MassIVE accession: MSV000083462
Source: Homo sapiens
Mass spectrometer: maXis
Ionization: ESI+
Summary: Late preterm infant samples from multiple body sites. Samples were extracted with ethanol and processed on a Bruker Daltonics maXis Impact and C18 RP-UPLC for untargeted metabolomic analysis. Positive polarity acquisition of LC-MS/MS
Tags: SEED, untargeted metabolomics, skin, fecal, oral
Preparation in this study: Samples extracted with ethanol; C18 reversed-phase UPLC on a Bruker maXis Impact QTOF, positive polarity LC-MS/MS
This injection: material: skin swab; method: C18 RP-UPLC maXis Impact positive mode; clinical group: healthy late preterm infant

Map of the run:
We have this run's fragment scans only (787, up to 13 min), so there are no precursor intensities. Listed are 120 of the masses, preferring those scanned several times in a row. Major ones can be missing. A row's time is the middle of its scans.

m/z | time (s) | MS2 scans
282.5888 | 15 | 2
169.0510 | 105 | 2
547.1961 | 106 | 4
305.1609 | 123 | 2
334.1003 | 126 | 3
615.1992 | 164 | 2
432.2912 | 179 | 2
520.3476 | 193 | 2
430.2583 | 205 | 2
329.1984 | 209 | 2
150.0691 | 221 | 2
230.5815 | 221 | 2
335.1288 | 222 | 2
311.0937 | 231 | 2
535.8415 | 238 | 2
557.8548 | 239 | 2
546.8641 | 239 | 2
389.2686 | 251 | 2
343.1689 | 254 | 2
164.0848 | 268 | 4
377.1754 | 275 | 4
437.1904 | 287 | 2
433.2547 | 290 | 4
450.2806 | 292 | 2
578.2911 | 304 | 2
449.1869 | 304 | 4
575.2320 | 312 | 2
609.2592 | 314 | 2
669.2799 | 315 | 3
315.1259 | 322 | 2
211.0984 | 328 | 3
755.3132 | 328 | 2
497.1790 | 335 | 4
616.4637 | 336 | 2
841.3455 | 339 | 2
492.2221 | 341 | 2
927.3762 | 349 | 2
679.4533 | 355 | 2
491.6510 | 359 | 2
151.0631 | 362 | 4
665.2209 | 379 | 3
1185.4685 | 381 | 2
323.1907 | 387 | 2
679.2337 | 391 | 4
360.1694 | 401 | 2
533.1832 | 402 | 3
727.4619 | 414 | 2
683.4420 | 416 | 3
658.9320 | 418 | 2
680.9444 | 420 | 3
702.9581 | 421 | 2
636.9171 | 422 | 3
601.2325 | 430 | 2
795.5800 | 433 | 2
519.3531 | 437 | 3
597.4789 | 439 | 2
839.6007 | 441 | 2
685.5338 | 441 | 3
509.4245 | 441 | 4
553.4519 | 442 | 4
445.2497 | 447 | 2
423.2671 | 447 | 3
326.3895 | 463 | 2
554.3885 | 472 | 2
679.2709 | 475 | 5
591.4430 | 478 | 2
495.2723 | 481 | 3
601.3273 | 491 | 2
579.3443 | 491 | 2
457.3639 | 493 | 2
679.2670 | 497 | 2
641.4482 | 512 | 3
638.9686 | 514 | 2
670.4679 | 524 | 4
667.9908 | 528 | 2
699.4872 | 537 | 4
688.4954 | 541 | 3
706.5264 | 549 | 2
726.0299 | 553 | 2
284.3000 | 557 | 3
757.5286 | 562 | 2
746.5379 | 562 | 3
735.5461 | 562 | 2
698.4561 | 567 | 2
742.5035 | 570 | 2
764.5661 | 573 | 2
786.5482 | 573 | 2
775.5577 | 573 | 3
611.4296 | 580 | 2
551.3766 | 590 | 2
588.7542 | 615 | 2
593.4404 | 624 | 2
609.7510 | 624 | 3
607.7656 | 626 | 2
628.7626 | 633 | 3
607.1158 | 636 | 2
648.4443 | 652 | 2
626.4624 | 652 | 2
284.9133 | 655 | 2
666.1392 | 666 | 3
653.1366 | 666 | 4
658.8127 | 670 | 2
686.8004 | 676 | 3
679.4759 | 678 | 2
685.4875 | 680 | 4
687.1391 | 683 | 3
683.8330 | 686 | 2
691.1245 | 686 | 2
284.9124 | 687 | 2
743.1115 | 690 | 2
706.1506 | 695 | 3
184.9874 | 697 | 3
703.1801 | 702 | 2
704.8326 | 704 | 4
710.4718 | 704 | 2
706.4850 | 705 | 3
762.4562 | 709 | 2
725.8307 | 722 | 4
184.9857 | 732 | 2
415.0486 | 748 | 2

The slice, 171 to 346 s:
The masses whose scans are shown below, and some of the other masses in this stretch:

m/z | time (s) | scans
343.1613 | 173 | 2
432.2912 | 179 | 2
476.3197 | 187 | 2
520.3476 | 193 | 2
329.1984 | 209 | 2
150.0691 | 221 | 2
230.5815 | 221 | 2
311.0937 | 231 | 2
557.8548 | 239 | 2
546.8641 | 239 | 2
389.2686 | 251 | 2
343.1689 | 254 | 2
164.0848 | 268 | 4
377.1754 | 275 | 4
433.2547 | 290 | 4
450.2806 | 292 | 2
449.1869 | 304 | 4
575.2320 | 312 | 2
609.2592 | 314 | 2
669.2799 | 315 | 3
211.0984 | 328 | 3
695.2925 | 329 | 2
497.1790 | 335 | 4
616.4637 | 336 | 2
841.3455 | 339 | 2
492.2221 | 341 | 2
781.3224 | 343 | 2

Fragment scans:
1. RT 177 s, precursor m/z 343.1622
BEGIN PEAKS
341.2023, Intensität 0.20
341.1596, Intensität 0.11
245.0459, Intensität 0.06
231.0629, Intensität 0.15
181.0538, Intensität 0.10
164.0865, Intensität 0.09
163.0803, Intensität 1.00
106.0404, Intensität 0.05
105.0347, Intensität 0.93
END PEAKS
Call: Best ion formula, uncertain: C19H23N2O4+. A better scan would help confirm this. Some main peaks are unassigned, so the spectrum may be mixed.

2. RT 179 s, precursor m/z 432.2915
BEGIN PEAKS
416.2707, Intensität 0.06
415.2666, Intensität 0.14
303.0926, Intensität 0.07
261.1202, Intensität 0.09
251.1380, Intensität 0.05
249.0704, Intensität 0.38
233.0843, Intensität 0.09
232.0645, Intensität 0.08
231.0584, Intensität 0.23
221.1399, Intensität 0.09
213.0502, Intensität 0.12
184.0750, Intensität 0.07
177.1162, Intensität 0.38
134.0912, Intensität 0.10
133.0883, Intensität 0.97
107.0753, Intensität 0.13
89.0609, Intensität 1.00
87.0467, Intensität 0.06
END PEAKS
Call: Best ion formula, uncertain: C24H38N3O4+. A better scan would help confirm this. (p = 0.65).
Fragment ions:
- 184.0750 = C12H10NO+
- 251.1380 = C13H19N2O3+

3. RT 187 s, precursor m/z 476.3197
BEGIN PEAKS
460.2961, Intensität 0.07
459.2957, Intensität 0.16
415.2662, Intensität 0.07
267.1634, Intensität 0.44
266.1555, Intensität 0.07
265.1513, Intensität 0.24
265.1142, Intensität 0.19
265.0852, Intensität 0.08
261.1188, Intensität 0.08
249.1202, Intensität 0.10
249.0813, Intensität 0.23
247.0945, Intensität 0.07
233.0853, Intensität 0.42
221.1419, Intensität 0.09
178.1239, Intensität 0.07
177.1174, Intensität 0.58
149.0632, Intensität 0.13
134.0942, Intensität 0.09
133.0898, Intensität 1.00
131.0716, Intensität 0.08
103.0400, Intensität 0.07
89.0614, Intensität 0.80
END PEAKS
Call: Precursor loses NH3 to 459.2957. Small ions: 89.0614 C4H9O2+. No confident formula. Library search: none.

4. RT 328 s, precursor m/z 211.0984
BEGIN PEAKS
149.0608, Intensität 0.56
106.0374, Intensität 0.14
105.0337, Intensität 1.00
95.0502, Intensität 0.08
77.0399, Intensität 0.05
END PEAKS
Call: [M+H]+ of C11H14O4, probably 2-(2-Hydroxyethoxy)ethyl benzoate, O=C(OCCOCCO)c1ccccc1. (p = 0.75). Class: Benzene and substituted derivatives.
Fragment ions:
- 77.0399 = C6H5+ phenyl
- 95.0502 = C6H7O+
- 105.0337 = C7H5O+ benzoyl
- 149.0608 = C9H9O2+ (piece *CCOC(=O)c1ccccc1)
Chance of each structure for C11H14O4 [M+H]+:
- 2-(2-Hydroxyethoxy)ethyl benzoate, O=C(OCCOCCO)c1ccccc1, p=0.75
- other, p=0.25

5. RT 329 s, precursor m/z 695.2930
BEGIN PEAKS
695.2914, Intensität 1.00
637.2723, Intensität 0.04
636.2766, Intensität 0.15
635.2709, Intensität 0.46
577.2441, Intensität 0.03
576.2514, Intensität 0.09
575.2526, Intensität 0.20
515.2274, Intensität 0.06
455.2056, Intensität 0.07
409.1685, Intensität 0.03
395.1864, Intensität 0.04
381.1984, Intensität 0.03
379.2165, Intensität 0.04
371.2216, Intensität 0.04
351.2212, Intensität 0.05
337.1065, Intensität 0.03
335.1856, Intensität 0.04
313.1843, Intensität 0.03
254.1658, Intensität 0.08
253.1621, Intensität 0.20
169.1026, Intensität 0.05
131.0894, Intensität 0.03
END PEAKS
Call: Likely formula C32H48O15 ([M+Na]+, ion C32H48NaO15+). A better scan would help confirm this. (p = 0.71).
Fragment ions:
- 169.1026 = C13H13+
- 313.1843 = C13H29O8+
- 351.2212 = C20H31O5+
- 379.2165 = C21H31O6+
- 515.2274 = C26H36NaO9+
- 695.2914 = C32H48NaO15+ (precursor)

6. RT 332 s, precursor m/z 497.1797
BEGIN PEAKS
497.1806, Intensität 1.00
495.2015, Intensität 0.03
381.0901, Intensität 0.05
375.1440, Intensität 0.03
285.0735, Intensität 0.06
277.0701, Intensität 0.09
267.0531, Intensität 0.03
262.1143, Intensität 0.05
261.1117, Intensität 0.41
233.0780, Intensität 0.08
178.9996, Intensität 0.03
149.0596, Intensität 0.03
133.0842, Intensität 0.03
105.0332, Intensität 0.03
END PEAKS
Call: Likely formula C25H30O9 ([M+Na]+, ion C25H30NaO9+). (p = 0.87). Class: Benzene and substituted derivatives. A better scan would help confirm this.
Fragment ions:
- 105.0332 = C7H5O+
- 149.0596 = C9H9O2+
- 233.0780 = C11H14NaO4+
- 267.0531 = C12H11O7+
- 497.1806 = C25H30NaO9+ (precursor)

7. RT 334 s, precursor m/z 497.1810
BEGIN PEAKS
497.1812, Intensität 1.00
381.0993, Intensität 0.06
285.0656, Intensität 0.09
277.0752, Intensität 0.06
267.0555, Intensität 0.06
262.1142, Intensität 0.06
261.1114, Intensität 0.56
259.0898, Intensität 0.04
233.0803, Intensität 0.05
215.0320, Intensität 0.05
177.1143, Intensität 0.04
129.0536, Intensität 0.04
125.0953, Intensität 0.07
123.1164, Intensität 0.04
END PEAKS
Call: Likely formula C25H30O9 ([M+Na]+, ion C25H30NaO9+). (p = 0.87). Class: Benzene and substituted derivatives. A better scan would help confirm this.
Fragment ions:
- 177.1143 = C8H17O4+
- 381.0993 = C19H18NaO7+
- 497.1812 = C25H30NaO9+ (precursor)

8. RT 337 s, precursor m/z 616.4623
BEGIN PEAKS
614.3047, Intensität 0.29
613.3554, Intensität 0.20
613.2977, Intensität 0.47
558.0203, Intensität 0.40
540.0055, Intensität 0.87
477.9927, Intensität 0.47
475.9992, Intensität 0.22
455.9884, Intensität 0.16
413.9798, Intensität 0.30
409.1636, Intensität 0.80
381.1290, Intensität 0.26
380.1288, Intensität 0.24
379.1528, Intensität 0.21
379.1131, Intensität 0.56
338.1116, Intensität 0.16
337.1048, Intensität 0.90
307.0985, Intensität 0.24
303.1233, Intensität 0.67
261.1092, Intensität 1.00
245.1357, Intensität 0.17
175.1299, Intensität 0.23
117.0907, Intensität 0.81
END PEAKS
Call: Best ion formula, uncertain: C30H66NO11+. This ion alone may not settle the call. Some main peaks are unassigned, so the spectrum may be mixed.

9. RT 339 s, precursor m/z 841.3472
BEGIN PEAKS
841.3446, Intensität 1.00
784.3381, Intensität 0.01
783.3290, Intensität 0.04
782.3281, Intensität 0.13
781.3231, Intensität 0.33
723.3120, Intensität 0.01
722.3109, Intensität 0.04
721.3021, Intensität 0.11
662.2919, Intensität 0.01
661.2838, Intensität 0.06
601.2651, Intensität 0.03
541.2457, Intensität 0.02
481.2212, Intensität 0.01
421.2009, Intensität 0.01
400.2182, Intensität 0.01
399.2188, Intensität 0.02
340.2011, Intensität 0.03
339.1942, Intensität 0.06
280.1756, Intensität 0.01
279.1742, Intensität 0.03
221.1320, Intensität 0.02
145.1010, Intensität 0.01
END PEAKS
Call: Precursor loses C2H4O2 to 781.3231, C6H12O6 to 661.2838. No confident formula. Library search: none.

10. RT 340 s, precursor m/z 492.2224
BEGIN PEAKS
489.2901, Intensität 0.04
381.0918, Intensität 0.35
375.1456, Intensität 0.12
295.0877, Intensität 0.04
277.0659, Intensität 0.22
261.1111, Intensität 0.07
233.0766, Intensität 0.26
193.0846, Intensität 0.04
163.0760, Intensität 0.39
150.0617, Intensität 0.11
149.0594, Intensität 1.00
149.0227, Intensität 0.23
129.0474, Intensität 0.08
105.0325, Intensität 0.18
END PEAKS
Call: Likely formula C25H30O9 ([M+NH4]+, ion C25H34NO9+). (p = 0.86). Class: Benzene and substituted derivatives. This ion alone may not settle the call.
Fragment ions:
- 105.0325 = C7H5O+
- 149.0227 = C8H5O3+
- 149.0594 = C9H9O2+
- 163.0760 = C10H11O2+
- 193.0846 = C11H13O3+
- 261.1111 = C15H17O4+
- 375.1456 = C20H23O7+

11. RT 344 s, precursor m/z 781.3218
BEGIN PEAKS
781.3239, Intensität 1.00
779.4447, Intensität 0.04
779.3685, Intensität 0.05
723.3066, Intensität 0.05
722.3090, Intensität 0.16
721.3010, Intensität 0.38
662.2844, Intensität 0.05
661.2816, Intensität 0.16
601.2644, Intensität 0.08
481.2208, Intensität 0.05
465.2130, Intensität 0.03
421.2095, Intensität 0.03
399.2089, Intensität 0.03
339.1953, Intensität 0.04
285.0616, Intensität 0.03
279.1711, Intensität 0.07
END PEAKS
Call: Likely formula C36H54O17 ([M+Na]+, ion C36H54NaO17+). (p = 0.84).
Fragment ions:
- 279.1711 = C18H24NaO+
- 601.2644 = C30H42NaO11+
- 721.3010 = C34H50NaO15+ loss of C2H4O2
- 781.3239 = C36H54NaO17+ (precursor)

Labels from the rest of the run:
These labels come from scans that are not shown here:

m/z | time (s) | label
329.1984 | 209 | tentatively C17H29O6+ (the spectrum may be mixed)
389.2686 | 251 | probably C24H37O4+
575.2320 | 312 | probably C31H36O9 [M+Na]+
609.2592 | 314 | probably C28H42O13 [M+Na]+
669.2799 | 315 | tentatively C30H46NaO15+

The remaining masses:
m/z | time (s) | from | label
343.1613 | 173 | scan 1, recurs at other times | tentatively C19H23N2O4+ (the spectrum may be mixed) (perhaps background, or a peak's tail)
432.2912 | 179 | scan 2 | tentatively C24H38N3O4+
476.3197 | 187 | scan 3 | no label
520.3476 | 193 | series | likely an ethoxylated polymer, one of a series with steps of C2H4O
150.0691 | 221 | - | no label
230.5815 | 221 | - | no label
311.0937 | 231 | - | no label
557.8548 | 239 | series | likely an ethoxylated polymer, one of a series with steps of C2H4O
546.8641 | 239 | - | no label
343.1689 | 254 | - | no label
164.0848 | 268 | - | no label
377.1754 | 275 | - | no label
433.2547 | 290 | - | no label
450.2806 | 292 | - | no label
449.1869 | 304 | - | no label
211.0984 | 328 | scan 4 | likely 2-(2-Hydroxyethoxy)ethyl benzoate, C11H14O4 [M+H]+, usually a lab contaminant
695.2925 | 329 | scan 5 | probably C32H48O15 [M+Na]+
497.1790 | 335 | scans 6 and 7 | probably C25H30O9 [M+Na]+
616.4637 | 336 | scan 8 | tentatively C30H66NO11+ (the spectrum may be mixed)
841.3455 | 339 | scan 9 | no label
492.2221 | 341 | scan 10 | probably C25H30O9 [M+NH4]+
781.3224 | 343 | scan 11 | probably C36H54O17 [M+Na]+